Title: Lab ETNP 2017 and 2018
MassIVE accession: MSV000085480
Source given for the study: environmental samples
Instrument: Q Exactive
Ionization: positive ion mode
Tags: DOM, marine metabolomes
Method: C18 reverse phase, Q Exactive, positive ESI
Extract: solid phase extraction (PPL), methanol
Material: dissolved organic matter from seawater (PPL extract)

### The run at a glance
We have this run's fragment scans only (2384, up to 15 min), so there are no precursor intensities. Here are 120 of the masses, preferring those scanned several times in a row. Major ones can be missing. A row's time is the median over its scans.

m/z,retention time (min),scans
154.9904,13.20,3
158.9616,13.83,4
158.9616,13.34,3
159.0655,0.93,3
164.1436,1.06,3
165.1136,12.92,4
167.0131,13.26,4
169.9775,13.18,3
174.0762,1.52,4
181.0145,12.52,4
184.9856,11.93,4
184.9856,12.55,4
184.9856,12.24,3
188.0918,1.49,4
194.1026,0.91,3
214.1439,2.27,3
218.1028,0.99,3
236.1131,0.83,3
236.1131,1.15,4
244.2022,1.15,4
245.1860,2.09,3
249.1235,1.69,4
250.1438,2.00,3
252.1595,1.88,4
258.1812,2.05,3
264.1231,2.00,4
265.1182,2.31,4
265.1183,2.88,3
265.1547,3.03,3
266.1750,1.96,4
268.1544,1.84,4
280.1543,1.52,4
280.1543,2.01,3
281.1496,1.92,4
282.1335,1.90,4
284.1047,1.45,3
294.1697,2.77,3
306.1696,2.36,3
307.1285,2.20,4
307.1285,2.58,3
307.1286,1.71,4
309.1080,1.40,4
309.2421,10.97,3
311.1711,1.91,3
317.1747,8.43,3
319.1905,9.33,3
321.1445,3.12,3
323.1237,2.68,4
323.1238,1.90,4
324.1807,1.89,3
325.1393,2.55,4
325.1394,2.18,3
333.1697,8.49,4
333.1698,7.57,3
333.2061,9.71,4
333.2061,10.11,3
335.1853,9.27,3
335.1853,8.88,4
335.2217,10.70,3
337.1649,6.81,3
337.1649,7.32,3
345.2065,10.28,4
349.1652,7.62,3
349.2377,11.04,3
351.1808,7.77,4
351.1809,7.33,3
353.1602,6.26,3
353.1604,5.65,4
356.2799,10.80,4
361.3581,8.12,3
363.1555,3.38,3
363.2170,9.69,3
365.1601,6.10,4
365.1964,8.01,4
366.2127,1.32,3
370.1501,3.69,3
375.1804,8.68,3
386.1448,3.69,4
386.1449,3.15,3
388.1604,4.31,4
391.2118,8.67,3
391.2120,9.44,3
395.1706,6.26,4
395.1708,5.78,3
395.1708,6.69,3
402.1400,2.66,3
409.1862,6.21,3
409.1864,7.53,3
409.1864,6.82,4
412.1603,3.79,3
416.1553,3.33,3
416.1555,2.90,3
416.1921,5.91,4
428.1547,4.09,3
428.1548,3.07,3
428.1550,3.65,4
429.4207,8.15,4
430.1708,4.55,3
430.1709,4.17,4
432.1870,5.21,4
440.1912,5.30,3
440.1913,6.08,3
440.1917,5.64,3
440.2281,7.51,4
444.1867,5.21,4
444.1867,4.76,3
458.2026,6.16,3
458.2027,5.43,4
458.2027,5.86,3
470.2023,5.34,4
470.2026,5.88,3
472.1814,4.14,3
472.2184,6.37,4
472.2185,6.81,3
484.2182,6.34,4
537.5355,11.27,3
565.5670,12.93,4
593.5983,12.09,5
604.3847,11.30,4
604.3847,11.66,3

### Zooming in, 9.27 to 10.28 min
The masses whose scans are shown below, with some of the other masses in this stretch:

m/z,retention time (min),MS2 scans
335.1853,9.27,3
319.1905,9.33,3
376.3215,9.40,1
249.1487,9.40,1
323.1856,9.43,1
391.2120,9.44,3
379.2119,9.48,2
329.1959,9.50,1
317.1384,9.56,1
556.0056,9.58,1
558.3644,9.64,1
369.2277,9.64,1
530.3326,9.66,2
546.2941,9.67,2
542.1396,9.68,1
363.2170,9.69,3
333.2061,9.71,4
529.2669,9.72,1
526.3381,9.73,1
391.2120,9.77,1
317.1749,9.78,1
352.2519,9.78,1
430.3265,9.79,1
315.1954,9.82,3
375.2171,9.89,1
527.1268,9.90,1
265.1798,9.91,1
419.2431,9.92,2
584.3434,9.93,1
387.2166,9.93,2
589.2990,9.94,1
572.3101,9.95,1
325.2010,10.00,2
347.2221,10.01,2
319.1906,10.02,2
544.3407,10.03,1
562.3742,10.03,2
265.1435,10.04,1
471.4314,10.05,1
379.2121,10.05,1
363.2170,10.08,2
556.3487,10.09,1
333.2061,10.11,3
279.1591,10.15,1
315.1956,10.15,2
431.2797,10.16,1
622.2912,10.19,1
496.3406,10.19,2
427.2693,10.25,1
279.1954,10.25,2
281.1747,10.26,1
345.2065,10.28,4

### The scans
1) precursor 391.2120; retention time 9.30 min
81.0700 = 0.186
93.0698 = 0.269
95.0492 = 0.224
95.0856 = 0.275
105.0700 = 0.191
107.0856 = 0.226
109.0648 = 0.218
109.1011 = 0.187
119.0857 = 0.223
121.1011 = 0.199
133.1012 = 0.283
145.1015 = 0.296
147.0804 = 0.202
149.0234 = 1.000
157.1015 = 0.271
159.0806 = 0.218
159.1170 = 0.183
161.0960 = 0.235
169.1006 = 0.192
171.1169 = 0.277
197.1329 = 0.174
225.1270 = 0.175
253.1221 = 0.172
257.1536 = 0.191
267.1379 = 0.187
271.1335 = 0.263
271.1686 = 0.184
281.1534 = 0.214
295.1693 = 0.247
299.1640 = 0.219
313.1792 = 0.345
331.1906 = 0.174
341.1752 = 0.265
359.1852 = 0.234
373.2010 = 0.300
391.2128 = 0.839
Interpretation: Ion formula C22H31O6+; adduct and structure open. (p = 1.00).
Peak formulas, by exact mass: 81.0700 C6H9+; 93.0698 C7H9+; 95.0492 C6H7O+; 95.0856 C7H11+; 105.0700 C8H9+; 107.0856 C8H11+; 109.0648 C7H9O+; 109.1011 C8H13+; 119.0857 C9H11+; 121.1011 C9H13+; 133.1012 C10H13+; 145.1015 C11H13+; 147.0804 C10H11O+; 149.0234 C8H5O3+; 157.1015 C12H13+; 159.0806 C11H11O+; 159.1170 C12H15+; 161.0960 C11H13O+; 169.1006 C13H13+; 171.1169 C13H15+; 197.1329 C15H17+; 225.1270 C16H17O+; 257.1536 C17H21O2+; 271.1335 C17H19O3+; 271.1686 C18H23O2+; 281.1534 C19H21O2+; 295.1693 C20H23O2+; 299.1640 C19H23O3+ (C3H8O3 lost); 313.1792 C20H25O3+ (C2H6O3 lost); 331.1906 C20H27O4+ (C2H4O2 lost); 341.1752 C21H25O4+; 359.1852 C21H27O5+ (CH4O lost); 373.2010 C22H29O5+ (H2O lost); 391.2128 C22H31O6+ (precursor)

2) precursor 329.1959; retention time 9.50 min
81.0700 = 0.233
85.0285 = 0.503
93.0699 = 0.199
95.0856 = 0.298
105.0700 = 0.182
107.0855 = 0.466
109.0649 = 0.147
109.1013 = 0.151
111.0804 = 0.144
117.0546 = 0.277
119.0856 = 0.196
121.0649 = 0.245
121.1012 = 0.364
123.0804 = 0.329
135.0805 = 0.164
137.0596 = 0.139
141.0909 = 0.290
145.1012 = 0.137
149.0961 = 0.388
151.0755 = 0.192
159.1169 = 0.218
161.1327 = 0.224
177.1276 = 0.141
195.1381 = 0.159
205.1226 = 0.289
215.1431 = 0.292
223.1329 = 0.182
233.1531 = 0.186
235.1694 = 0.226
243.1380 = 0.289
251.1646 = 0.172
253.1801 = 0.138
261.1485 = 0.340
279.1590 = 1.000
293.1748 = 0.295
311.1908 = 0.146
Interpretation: C17H29O6+; most likely C17H28O6 as [M+H]+. No structure assigned. (p = 0.90).
Peak formulas, by exact mass: 81.0700 C6H9+; 85.0285 C4H5O2+; 93.0699 C7H9+; 95.0856 C7H11+; 105.0700 C8H9+; 107.0855 C8H11+; 109.0649 C7H9O+; 109.1013 C8H13+; 111.0804 C7H11O+; 117.0546 C5H9O3+; 119.0856 C9H11+; 121.0649 C8H9O+; 121.1012 C9H13+; 123.0804 C8H11O+; 135.0805 C9H11O+; 137.0596 C8H9O2+; 141.0909 C8H13O2+; 145.1012 C11H13+; 149.0961 C10H13O+; 151.0755 C9H11O2+; 159.1169 C12H15+; 161.1327 C12H17+; 177.1276 C12H17O+; 195.1381 C12H19O2+; 215.1431 C15H19O+; 223.1329 C13H19O3+; 233.1531 C15H21O2+; 235.1694 C15H23O2+ (C2H6O4 lost); 243.1380 C16H19O2+; 251.1646 C15H23O3+ (C2H6O3 lost); 253.1801 C15H25O3+ (C2H4O3 lost); 261.1485 C16H21O3+; 279.1590 C16H23O4+; 293.1748 C17H25O4+ (2 H2O lost)

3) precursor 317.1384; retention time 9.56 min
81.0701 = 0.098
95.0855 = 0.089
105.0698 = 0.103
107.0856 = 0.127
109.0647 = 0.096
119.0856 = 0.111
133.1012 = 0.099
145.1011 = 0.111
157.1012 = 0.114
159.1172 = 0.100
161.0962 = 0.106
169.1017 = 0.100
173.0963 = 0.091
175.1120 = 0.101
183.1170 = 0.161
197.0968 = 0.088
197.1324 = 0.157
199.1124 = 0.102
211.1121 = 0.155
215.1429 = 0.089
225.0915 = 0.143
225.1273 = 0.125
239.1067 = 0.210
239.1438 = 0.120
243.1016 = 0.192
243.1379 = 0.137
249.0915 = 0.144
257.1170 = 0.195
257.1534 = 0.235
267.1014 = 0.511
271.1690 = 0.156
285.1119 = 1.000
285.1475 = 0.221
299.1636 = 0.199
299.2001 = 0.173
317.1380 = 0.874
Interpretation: Ion formula C18H21O5+; adduct and structure open. (p = 0.95).
Peak formulas, by exact mass: 81.0701 C6H9+; 95.0855 C7H11+; 105.0698 C8H9+; 107.0856 C8H11+; 109.0647 C7H9O+; 119.0856 C9H11+; 133.1012 C10H13+; 145.1011 C11H13+; 157.1012 C12H13+; 159.1172 C12H15+; 161.0962 C11H13O+; 169.1017 C13H13+; 173.0963 C12H13O+; 175.1120 C12H15O+; 183.1170 C14H15+; 197.0968 C14H13O+; 197.1324 C15H17+; 199.1124 C14H15O+; 211.1121 C15H15O+; 215.1429 C15H19O+; 225.0915 C15H13O2+ (C3H8O3 lost); 225.1273 C16H17O+ (C2H4O4 lost); 239.1067 C16H15O2+ (C2H6O3 lost); 239.1438 C17H19O+ (CH2O4 lost); 243.1016 C15H15O3+ (C3H6O2 lost); 243.1379 C16H19O2+ (C2H2O3 lost); 249.0915 C17H13O2+; 257.1170 C16H17O3+ (C2H4O2 lost); 267.1014 C17H15O3+; 285.1119 C17H17O4+ (CH4O lost); 317.1380 C18H21O5+ (precursor)

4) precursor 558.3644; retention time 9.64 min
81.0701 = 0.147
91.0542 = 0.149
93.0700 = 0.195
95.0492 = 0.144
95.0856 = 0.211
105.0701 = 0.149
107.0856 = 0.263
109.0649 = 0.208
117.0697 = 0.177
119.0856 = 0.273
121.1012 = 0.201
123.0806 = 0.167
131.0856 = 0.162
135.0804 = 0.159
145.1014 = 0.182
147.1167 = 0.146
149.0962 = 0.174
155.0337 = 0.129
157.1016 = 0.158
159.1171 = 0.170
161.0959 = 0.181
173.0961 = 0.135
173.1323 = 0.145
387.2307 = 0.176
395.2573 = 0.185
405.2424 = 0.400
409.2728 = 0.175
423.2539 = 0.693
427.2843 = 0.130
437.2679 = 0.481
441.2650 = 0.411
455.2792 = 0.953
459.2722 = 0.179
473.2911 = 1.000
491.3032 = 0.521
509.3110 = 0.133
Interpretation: C29H52NO9+; most likely C29H48O9 as [M+NH4]+. No structure assigned. (p = 0.94).
Peak formulas, by exact mass: 81.0701 C6H9+; 91.0542 C7H7+; 93.0700 C7H9+; 95.0492 C6H7O+; 95.0856 C7H11+; 105.0701 C8H9+; 107.0856 C8H11+; 109.0649 C7H9O+; 117.0697 C9H9+; 119.0856 C9H11+; 121.1012 C9H13+; 123.0806 C8H11O+; 131.0856 C10H11+; 135.0804 C9H11O+; 145.1014 C11H13+; 147.1167 C11H15+; 149.0962 C10H13O+; 155.0337 C7H7O4+; 157.1016 C12H13+; 159.1171 C12H15+; 161.0959 C11H13O+; 173.0961 C12H13O+; 173.1323 C13H17+; 395.2573 C26H35O3+; 409.2728 C27H37O3+; 427.2843 C27H39O4+; 441.2650 C27H37O5+; 455.2792 C28H39O5+; 473.2911 C28H41O6+; 509.3110 C28H45O8+

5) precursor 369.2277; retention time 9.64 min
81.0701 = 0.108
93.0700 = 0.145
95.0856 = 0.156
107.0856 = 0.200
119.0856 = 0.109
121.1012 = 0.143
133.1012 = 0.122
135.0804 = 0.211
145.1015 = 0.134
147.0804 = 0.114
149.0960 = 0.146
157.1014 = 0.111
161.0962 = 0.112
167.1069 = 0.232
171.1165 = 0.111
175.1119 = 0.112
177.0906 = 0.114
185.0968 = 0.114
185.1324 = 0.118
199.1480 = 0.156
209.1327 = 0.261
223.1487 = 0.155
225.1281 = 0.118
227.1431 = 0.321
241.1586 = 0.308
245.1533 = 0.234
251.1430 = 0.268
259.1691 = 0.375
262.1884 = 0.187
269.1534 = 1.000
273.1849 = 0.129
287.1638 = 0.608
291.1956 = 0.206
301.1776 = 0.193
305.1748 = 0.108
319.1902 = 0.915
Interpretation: C20H33O6+; most likely C20H32O6 as [M+H]+. No structure assigned. (p = 0.95).
Peak formulas, by exact mass: 81.0701 C6H9+; 93.0700 C7H9+; 95.0856 C7H11+; 107.0856 C8H11+; 119.0856 C9H11+; 121.1012 C9H13+; 133.1012 C10H13+; 135.0804 C9H11O+; 145.1015 C11H13+; 147.0804 C10H11O+; 149.0960 C10H13O+; 157.1014 C12H13+; 161.0962 C11H13O+; 167.1069 C10H15O2+; 171.1165 C13H15+; 175.1119 C12H15O+; 177.0906 C11H13O2+; 185.0968 C13H13O+; 185.1324 C14H17+; 199.1480 C15H19+; 223.1487 C17H19+; 241.1586 C17H21O+; 251.1430 C18H19O+; 259.1691 C17H23O2+; 269.1534 C18H21O2+; 273.1849 C18H25O2+; 287.1638 C18H23O3+; 291.1956 C18H27O3+ (C2H6O3 lost); 305.1748 C18H25O4+; 319.1902 C19H27O4+

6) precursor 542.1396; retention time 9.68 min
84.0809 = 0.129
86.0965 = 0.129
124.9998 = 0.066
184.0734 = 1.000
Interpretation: Low-mass fragments fit 86.0965 C5H12N+, 84.0809 C5H10N+.

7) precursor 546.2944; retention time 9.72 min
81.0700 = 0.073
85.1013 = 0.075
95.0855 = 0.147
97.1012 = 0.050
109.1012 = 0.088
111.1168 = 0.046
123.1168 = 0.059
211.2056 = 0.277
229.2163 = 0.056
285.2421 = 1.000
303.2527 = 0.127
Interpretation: Tentatively the lipid SQMG 14:0 (C23H44O11S, [M+NH4]+). (p = 0.67).
Peak formulas, by exact mass: 81.0700 C6H9+; 85.1013 C6H13+; 95.0855 C7H11+; 97.1012 C7H13+; 109.1012 C8H13+; 111.1168 C8H15+; 123.1168 C9H15+; 211.2056 C14H27O+; 229.2163 C14H29O2+; 285.2421 C17H33O3+; 303.2527 C17H35O4+

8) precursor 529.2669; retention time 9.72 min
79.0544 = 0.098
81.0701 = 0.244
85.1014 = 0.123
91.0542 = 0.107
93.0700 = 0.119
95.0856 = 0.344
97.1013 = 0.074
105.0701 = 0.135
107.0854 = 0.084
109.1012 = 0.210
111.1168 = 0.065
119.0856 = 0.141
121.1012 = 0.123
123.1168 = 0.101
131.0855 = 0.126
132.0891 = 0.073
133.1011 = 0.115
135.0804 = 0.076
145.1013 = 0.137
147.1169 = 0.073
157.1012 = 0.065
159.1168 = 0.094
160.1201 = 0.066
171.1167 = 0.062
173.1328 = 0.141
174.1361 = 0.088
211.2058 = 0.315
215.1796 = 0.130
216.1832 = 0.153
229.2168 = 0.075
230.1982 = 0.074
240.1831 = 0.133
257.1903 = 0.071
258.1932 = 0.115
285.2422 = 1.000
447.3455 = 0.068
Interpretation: Comes out with scan 7, and together they fit one molecule, C23H44O11S, as [M+NH4]+ there and [M+H]+ here. That would make the ion C23H45O11S+.
Peak formulas, by exact mass: 79.0544 C6H7+; 81.0701 C6H9+; 85.1014 C6H13+; 91.0542 C7H7+; 93.0700 C7H9+; 95.0856 C7H11+; 97.1013 C7H13+; 105.0701 C8H9+; 107.0854 C8H11+; 109.1012 C8H13+; 111.1168 C8H15+; 119.0856 C9H11+; 121.1012 C9H13+; 123.1168 C9H15+; 131.0855 C10H11+; 133.1011 C10H13+; 135.0804 C9H11O+; 145.1013 C11H13+; 147.1169 C11H15+; 157.1012 C12H13+; 159.1168 C12H15+; 171.1167 C13H15+; 173.1328 C13H17+; 211.2058 C14H27O+; 215.1796 C16H23+; 229.2168 C14H29O2+; 257.1903 C18H25O+; 285.2422 C17H33O3+

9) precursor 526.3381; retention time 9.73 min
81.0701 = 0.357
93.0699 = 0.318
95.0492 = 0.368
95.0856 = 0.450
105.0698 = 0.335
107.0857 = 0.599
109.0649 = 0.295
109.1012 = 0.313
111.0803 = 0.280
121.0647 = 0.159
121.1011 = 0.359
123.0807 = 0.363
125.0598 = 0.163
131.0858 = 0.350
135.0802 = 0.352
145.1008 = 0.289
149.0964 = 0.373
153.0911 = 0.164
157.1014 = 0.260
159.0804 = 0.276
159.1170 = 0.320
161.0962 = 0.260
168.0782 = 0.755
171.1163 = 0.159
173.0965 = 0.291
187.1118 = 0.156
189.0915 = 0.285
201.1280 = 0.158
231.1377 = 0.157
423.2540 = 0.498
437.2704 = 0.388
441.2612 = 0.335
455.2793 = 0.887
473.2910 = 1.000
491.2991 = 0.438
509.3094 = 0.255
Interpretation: Ion formula C28H48NO8+; adduct and structure open. (p = 1.00).
Peak formulas, by exact mass: 81.0701 C6H9+; 93.0699 C7H9+; 95.0492 C6H7O+; 95.0856 C7H11+; 105.0698 C8H9+; 107.0857 C8H11+; 109.0649 C7H9O+; 109.1012 C8H13+; 111.0803 C7H11O+; 121.0647 C8H9O+; 121.1011 C9H13+; 123.0807 C8H11O+; 125.0598 C7H9O2+; 131.0858 C10H11+; 135.0802 C9H11O+; 145.1008 C11H13+; 149.0964 C10H13O+; 153.0911 C9H13O2+; 157.1014 C12H13+; 159.0804 C11H11O+; 159.1170 C12H15+; 161.0962 C11H13O+; 168.0782 C9H12O3+•; 171.1163 C13H15+; 173.0965 C12H13O+; 187.1118 C13H15O+; 189.0915 C12H13O2+; 201.1280 C14H17O+; 231.1377 C15H19O2+; 423.2540 C27H35O4+; 437.2704 C28H37O4+; 455.2793 C28H39O5+; 473.2910 C28H41O6+ (2 H2O + NH3 lost); 491.2991 C28H43O7+ (H2O + NH3 lost); 509.3094 C28H45O8+ (NH3 lost)

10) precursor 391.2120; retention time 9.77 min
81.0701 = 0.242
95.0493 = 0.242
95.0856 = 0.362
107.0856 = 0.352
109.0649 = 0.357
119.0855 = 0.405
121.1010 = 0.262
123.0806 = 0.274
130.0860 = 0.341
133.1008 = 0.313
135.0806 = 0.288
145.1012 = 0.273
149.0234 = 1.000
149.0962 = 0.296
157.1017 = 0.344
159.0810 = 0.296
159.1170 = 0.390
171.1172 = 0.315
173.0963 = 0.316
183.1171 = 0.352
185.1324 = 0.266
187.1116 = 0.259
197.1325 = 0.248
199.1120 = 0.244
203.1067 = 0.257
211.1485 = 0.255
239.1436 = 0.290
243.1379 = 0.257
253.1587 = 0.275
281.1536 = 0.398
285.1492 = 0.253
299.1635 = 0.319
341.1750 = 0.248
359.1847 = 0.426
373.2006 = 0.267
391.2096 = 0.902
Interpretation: C22H31O6+; most likely C22H30O6 as [M+H]+. No structure assigned. (p = 0.83).
Candidates for C22H30O6 [M+H]+, with the chance of each: C=C1CC23CC1CCC2C1(C=O)CC(O)CC(C)(C(=O)OC)C1C3C(=O)OC (4%); C=C1CC23CC1(O)CCC2C1(C=O)CCCC(C)(C(=O)OC)C1C3C(=O)OC (3%); C=C1CC23CC1C(O)CC2C1(C=O)CCCC(C)(C(=O)OC)C1C3C(=O)OC (3%); not listed (90%)
Peak formulas, by exact mass: 81.0701 C6H9+; 95.0493 C6H7O+; 95.0856 C7H11+; 107.0856 C8H11+; 109.0649 C7H9O+; 119.0855 C9H11+; 121.1010 C9H13+; 123.0806 C8H11O+; 133.1008 C10H13+; 135.0806 C9H11O+; 145.1012 C11H13+; 149.0234 C8H5O3+; 149.0962 C10H13O+; 157.1017 C12H13+; 159.0810 C11H11O+; 159.1170 C12H15+; 171.1172 C13H15+; 173.0963 C12H13O+; 183.1171 C14H15+; 185.1324 C14H17+; 187.1116 C13H15O+; 197.1325 C15H17+; 199.1120 C14H15O+; 203.1067 C13H15O2+; 211.1485 C16H19+; 239.1436 C17H19O+; 243.1379 C16H19O2+; 253.1587 C18H21O+; 281.1536 C19H21O2+; 285.1492 C18H21O3+; 299.1635 C19H23O3+ (C3H8O3 lost); 341.1750 C21H25O4+; 359.1847 C21H27O5+ (CH4O lost); 373.2006 C22H29O5+ (H2O lost); 391.2096 C22H31O6+ (precursor)

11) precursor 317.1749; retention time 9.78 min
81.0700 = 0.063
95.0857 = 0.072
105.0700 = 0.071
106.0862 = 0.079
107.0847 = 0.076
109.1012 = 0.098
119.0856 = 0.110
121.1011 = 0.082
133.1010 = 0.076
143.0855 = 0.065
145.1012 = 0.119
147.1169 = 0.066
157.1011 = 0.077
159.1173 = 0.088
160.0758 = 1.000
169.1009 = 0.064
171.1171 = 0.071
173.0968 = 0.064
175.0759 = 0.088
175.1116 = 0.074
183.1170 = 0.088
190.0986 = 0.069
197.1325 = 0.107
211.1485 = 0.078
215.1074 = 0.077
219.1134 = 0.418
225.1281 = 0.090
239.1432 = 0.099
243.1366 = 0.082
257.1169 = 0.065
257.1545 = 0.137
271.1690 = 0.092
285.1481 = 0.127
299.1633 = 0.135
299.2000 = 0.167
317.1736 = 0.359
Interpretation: Ion formula C19H25O4+; adduct and structure open.

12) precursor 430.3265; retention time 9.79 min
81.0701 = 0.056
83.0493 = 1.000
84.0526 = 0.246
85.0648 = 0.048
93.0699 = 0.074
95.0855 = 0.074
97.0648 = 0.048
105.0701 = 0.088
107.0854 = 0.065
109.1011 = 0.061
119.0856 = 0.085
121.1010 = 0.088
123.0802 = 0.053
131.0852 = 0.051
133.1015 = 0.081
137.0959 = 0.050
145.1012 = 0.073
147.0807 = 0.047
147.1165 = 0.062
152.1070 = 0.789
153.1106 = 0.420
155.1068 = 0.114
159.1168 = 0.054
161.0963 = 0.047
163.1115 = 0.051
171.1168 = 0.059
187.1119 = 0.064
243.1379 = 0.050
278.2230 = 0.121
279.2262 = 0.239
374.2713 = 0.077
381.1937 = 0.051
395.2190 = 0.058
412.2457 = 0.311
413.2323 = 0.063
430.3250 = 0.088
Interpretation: Low-mass fragments fit 171.1168 C13H15+, 163.1115 C11H15O+, 159.1168 C12H15+, 155.1068 C9H15O2+, 152.1070 C9H14NO+, 147.1165 C11H15+, 145.1012 C11H13+, 133.1015 C10H13+, 131.0852 C10H11+, 123.0802 C8H11O+, 121.1010 C9H13+, 119.0856 C9H11+, 109.1011 C8H13+, 107.0854 C8H11+, 105.0701 C8H9+, 95.0855 C7H11+, 93.0699 C7H9+, 83.0493 C5H7O+, 81.0701 C6H9+.

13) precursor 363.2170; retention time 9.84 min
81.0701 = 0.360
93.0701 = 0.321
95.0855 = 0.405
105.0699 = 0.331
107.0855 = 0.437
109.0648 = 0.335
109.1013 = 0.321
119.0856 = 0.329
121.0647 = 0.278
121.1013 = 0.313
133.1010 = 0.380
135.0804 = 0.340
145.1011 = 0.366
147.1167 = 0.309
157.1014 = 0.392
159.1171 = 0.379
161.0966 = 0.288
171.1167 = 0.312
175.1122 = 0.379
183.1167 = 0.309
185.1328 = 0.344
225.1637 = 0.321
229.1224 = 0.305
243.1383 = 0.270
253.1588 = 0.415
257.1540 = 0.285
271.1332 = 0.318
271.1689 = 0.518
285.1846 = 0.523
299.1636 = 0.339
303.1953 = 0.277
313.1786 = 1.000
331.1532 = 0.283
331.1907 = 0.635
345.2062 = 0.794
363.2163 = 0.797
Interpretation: C21H31O5+; most likely C21H30O5 as [M+H]+. No structure assigned. (p = 0.71).
Peak formulas, by exact mass: 81.0701 C6H9+; 93.0701 C7H9+; 95.0855 C7H11+; 105.0699 C8H9+; 107.0855 C8H11+; 109.0648 C7H9O+; 109.1013 C8H13+; 119.0856 C9H11+; 121.0647 C8H9O+; 121.1013 C9H13+; 133.1010 C10H13+; 135.0804 C9H11O+; 145.1011 C11H13+; 147.1167 C11H15+; 157.1014 C12H13+; 159.1171 C12H15+; 161.0966 C11H13O+; 171.1167 C13H15+; 175.1122 C12H15O+; 183.1167 C14H15+; 185.1328 C14H17+; 225.1637 C17H21+; 229.1224 C15H17O2+; 243.1383 C16H19O2+; 253.1588 C18H21O+; 257.1540 C17H21O2+; 271.1689 C18H23O2+ (C3H8O3 lost); 285.1846 C19H25O2+ (C2H6O3 lost); 299.1636 C19H23O3+; 303.1953 C19H27O3+ (C2H4O2 lost); 331.1907 C20H27O4+ (CH4O lost); 345.2062 C21H29O4+ (H2O lost); 363.2163 C21H31O5+ (precursor)

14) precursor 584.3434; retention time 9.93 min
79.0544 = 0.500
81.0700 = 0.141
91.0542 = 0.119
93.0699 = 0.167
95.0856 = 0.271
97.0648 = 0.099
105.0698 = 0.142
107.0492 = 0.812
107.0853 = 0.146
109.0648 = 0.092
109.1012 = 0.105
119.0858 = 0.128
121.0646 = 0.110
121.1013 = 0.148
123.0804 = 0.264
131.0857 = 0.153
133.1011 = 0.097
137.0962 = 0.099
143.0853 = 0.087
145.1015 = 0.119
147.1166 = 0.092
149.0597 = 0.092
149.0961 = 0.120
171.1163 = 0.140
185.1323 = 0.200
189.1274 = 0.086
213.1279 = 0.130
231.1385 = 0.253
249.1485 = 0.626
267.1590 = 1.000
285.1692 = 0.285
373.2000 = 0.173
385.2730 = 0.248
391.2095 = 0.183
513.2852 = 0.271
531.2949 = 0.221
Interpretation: C30H50NO10+; most likely C30H46O10 as [M+NH4]+. No structure assigned. (p = 0.98).
Peak formulas, by exact mass: 79.0544 C6H7+; 81.0700 C6H9+; 91.0542 C7H7+; 93.0699 C7H9+; 95.0856 C7H11+; 97.0648 C6H9O+; 105.0698 C8H9+; 107.0492 C7H7O+; 107.0853 C8H11+; 109.0648 C7H9O+; 109.1012 C8H13+; 119.0858 C9H11+; 121.0646 C8H9O+; 121.1013 C9H13+; 123.0804 C8H11O+; 131.0857 C10H11+; 133.1011 C10H13+; 137.0962 C9H13O+; 143.0853 C11H11+; 145.1015 C11H13+; 147.1166 C11H15+; 149.0597 C9H9O2+; 149.0961 C10H13O+; 171.1163 C13H15+; 185.1323 C14H17+; 189.1274 C13H17O+; 213.1279 C15H17O+; 231.1385 C15H19O2+; 249.1485 C15H21O3+; 267.1590 C15H23O4+; 285.1692 C15H25O5+; 385.2730 C25H37O3+; 513.2852 C30H41O7+; 531.2949 C30H43O8+ (2 H2O + NH3 lost)

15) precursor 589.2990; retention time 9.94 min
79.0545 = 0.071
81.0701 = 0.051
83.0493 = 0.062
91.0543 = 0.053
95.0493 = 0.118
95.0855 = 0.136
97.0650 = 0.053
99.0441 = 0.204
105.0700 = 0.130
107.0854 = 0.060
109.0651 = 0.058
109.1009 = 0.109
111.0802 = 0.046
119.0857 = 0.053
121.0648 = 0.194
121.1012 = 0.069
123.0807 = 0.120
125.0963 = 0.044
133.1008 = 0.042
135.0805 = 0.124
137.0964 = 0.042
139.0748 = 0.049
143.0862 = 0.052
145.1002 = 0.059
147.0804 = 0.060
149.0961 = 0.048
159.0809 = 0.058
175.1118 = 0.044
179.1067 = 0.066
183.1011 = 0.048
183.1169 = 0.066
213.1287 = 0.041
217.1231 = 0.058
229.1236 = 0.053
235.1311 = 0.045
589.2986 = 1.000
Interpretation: Comes out with scan 14, and the two masses fit one molecule, C30H46O10, as [M+NH4]+ there and [M+Na]+ here. So this ion is probably C30H46NaO10+.
Peak formulas, by exact mass: 79.0545 C6H7+; 81.0701 C6H9+; 83.0493 C5H7O+; 91.0543 C7H7+; 95.0493 C6H7O+; 95.0855 C7H11+; 97.0650 C6H9O+; 99.0441 C5H7O2+; 105.0700 C8H9+; 107.0854 C8H11+; 109.0651 C7H9O+; 109.1009 C8H13+; 111.0802 C7H11O+; 119.0857 C9H11+; 121.0648 C8H9O+; 121.1012 C9H13+; 123.0807 C8H11O+; 125.0963 C8H13O+; 133.1008 C10H13+; 135.0805 C9H11O+; 137.0964 C9H13O+; 139.0748 C8H11O2+; 143.0862 C11H11+; 145.1002 C11H13+; 147.0804 C10H11O+; 149.0961 C10H13O+; 159.0809 C11H11O+; 175.1118 C12H15O+; 179.1067 C11H15O2+; 183.1011 C10H15O3+; 183.1169 C14H15+; 217.1231 C14H17O2+; 235.1311 C12H20NaO3+; 589.2986 C30H46NaO10+ (precursor)

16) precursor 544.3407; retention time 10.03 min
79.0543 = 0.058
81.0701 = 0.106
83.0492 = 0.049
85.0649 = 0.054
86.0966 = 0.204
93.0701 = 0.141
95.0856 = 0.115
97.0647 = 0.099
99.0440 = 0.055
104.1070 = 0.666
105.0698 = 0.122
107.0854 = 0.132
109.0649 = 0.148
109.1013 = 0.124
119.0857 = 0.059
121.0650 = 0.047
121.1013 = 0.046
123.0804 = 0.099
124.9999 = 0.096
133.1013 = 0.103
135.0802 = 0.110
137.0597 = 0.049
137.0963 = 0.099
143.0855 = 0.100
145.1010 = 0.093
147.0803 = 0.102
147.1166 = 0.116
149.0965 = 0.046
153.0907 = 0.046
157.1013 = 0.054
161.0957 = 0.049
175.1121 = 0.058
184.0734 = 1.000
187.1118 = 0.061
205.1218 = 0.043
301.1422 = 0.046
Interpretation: Level 3: LPC 20:4 | C28H50NO7P | [M+H]+. The chain is known only by its carbons and double bonds.
Peak formulas, by exact mass: 79.0543 C6H7+; 81.0701 C6H9+; 83.0492 C5H7O+; 85.0649 C5H9O+; 86.0966 C5H12N+; 93.0701 C7H9+; 95.0856 C7H11+; 97.0647 C6H9O+; 99.0440 C5H7O2+; 104.1070 C5H14NO+; 105.0698 C8H9+; 107.0854 C8H11+; 109.0649 C7H9O+; 109.1013 C8H13+; 119.0857 C9H11+; 121.0650 C8H9O+; 121.1013 C9H13+; 123.0804 C8H11O+; 124.9999 C2H6O4P+; 133.1013 C10H13+; 135.0802 C9H11O+; 137.0597 C8H9O2+; 137.0963 C9H13O+; 143.0855 C11H11+; 145.1010 C11H13+; 147.0803 C10H11O+; 147.1166 C11H15+; 149.0965 C10H13O+; 153.0907 C9H13O2+; 157.1013 C12H13+; 161.0957 C11H13O+; 175.1121 C12H15O+; 184.0734 C5H15NO4P+; 187.1118 C13H15O+; 205.1218 C13H17O2+; 301.1422 C11H26O7P+

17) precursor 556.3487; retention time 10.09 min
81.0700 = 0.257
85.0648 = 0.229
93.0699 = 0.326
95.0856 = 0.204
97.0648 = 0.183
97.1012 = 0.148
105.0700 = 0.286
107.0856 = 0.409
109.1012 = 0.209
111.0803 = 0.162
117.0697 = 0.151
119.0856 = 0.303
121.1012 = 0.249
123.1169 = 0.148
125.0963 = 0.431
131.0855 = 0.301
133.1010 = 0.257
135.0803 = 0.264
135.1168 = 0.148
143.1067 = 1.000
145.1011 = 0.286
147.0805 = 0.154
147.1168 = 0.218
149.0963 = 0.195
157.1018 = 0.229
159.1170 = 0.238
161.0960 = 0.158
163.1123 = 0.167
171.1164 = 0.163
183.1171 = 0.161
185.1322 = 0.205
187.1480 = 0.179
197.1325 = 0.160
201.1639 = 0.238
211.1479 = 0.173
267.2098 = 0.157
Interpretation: C29H50NO9+; most likely C29H46O9 as [M+NH4]+. No structure assigned. (p = 0.86).
Peak formulas, by exact mass: 81.0700 C6H9+; 85.0648 C5H9O+; 93.0699 C7H9+; 95.0856 C7H11+; 97.0648 C6H9O+; 97.1012 C7H13+; 105.0700 C8H9+; 107.0856 C8H11+; 109.1012 C8H13+; 111.0803 C7H11O+; 117.0697 C9H9+; 119.0856 C9H11+; 121.1012 C9H13+; 123.1169 C9H15+; 125.0963 C8H13O+; 131.0855 C10H11+; 133.1010 C10H13+; 135.0803 C9H11O+; 135.1168 C10H15+; 143.1067 C8H15O2+; 145.1011 C11H13+; 147.0805 C10H11O+; 147.1168 C11H15+; 149.0963 C10H13O+; 157.1018 C12H13+; 159.1170 C12H15+; 161.0960 C11H13O+; 163.1123 C11H15O+; 171.1164 C13H15+; 183.1171 C14H15+; 185.1322 C14H17+; 187.1480 C14H19+; 197.1325 C15H17+; 201.1639 C15H21+; 211.1479 C16H19+; 267.2098 C20H27+

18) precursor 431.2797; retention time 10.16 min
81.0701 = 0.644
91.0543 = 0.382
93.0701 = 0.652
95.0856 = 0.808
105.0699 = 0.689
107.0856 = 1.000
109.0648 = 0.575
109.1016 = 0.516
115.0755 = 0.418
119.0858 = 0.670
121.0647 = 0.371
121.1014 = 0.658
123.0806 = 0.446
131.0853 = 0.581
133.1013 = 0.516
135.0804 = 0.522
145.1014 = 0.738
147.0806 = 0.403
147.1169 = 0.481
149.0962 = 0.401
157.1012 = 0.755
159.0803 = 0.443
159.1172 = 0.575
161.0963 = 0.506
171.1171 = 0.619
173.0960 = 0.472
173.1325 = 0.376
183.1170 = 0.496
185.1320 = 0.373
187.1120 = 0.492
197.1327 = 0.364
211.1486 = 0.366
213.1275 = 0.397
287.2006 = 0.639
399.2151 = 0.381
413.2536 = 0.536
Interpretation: Ion formula C26H39O5+; adduct and structure open. (p = 1.00).
Candidates for C26H38O5 [M+H]+, with the chance of each: Resocortol butyrate, CCCC(=O)OC1(C(=O)CC)CCC2C3CCC4=CC(=O)CCC4(C)C3C(O)CC21C (12%); not listed (88%)
Peak formulas, by exact mass: 81.0701 C6H9+; 91.0543 C7H7+; 93.0701 C7H9+; 95.0856 C7H11+; 105.0699 C8H9+; 107.0856 C8H11+; 109.0648 C7H9O+; 109.1016 C8H13+; 115.0755 C6H11O2+; 119.0858 C9H11+; 121.0647 C8H9O+; 121.1014 C9H13+; 123.0806 C8H11O+; 131.0853 C10H11+; 133.1013 C10H13+; 135.0804 C9H11O+; 145.1014 C11H13+; 147.0806 C10H11O+; 147.1169 C11H15+; 149.0962 C10H13O+; 157.1012 C12H13+; 159.0803 C11H11O+; 159.1172 C12H15+; 161.0963 C11H13O+; 171.1171 C13H15+; 173.0960 C12H13O+; 173.1325 C13H17+; 183.1170 C14H15+; 185.1320 C14H17+; 187.1120 C13H15O+; 197.1327 C15H17+; 211.1486 C16H19+; 213.1275 C15H17O+; 287.2006 C19H27O2+

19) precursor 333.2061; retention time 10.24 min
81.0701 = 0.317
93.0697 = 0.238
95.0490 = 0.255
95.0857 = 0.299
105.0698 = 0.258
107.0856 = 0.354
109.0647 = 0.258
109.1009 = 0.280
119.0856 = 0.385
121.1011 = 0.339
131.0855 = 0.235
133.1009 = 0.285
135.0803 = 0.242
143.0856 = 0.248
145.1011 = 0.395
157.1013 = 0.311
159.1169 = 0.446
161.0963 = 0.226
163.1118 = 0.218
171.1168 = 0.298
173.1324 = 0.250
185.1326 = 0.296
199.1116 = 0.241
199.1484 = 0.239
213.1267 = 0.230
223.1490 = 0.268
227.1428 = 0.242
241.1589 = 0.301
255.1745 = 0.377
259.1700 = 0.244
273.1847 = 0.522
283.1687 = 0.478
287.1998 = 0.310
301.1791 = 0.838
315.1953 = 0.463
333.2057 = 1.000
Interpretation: Ion formula C20H29O4+; adduct and structure open. (p = 1.00).
Peak formulas, by exact mass: 81.0701 C6H9+; 93.0697 C7H9+; 95.0490 C6H7O+; 95.0857 C7H11+; 105.0698 C8H9+; 107.0856 C8H11+; 109.0647 C7H9O+; 109.1009 C8H13+; 119.0856 C9H11+; 121.1011 C9H13+; 131.0855 C10H11+; 133.1009 C10H13+; 135.0803 C9H11O+; 143.0856 C11H11+; 145.1011 C11H13+; 157.1013 C12H13+; 159.1169 C12H15+; 161.0963 C11H13O+; 163.1118 C11H15O+; 171.1168 C13H15+; 173.1324 C13H17+; 185.1326 C14H17+; 199.1116 C14H15O+; 199.1484 C15H19+; 213.1267 C15H17O+; 223.1490 C17H19+; 227.1428 C16H19O+; 241.1589 C17H21O+ (C3H8O3 lost); 255.1745 C18H23O+ (C2H6O3 lost); 259.1700 C17H23O2+ (C3H6O2 lost); 273.1847 C18H25O2+ (C2H4O2 lost); 283.1687 C19H23O2+; 287.1998 C19H27O2+ (CH2O2 lost); 301.1791 C19H25O3+ (CH4O lost); 315.1953 C20H27O3+ (H2O lost); 333.2057 C20H29O4+ (precursor)

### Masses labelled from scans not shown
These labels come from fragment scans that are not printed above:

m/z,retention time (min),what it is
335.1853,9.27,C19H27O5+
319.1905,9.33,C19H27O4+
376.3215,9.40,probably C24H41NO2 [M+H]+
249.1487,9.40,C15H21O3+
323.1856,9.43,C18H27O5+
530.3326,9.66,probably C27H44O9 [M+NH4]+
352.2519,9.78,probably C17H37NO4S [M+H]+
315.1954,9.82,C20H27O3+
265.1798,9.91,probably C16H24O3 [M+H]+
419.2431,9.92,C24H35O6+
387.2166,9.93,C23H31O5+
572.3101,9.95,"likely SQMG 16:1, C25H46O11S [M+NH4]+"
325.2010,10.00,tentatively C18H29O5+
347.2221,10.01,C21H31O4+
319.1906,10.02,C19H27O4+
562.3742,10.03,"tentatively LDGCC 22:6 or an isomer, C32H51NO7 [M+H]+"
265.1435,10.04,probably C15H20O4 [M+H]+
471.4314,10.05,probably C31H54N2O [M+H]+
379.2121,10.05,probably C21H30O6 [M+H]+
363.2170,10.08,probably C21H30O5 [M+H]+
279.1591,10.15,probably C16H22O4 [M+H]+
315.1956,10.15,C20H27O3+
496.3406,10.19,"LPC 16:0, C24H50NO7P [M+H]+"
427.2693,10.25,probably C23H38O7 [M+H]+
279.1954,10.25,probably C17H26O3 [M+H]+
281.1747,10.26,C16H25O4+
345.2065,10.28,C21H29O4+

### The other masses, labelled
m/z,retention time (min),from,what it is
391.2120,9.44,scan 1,C22H31O6+
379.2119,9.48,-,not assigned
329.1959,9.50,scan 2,probably C17H28O6 [M+H]+
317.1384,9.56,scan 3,C18H21O5+
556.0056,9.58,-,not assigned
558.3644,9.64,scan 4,probably C29H48O9 [M+NH4]+
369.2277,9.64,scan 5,probably C20H32O6 [M+H]+
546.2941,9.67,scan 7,"tentatively SQMG 14:0, C23H44O11S [M+NH4]+"
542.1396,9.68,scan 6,not assigned
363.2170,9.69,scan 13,probably C21H30O5 [M+H]+
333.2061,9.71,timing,probably [M+H-2H2O]+ of the molecule that gives 369.2277 (C20H32O6)
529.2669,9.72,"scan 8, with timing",probably [M+H]+ of the molecule that gives 546.2941 (tentatively SQMG 14:0)
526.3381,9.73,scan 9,C28H48NO8+
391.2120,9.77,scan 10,probably C22H30O6 [M+H]+
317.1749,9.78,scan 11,probably C19H25O4+
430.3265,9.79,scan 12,not assigned
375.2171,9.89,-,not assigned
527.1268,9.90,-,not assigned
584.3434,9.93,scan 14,probably C30H46O10 [M+NH4]+
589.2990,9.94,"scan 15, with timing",probably [M+Na]+ of the molecule that gives 584.3434 (C30H46O10)
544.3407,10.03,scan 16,"LPC 20:4, C28H50NO7P [M+H]+"
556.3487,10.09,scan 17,probably C29H46O9 [M+NH4]+
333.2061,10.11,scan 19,C20H29O4+
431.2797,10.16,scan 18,C26H39O5+
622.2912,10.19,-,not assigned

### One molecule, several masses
- At 9.64 min, 2 masses probably come from one molecule, C20H32O6: 369.2277 [M+H]+ and 333.2061 [M+H-2H2O]+.
- At 9.67 min, 2 masses probably come from one molecule, tentatively SQMG 14:0 (C23H44O11S): 546.2941 [M+NH4]+ and 529.2669 [M+H]+.
- At 9.93 min, 2 masses probably come from one molecule, C30H46O10: 584.3434 [M+NH4]+ and 589.2990 [M+Na]+.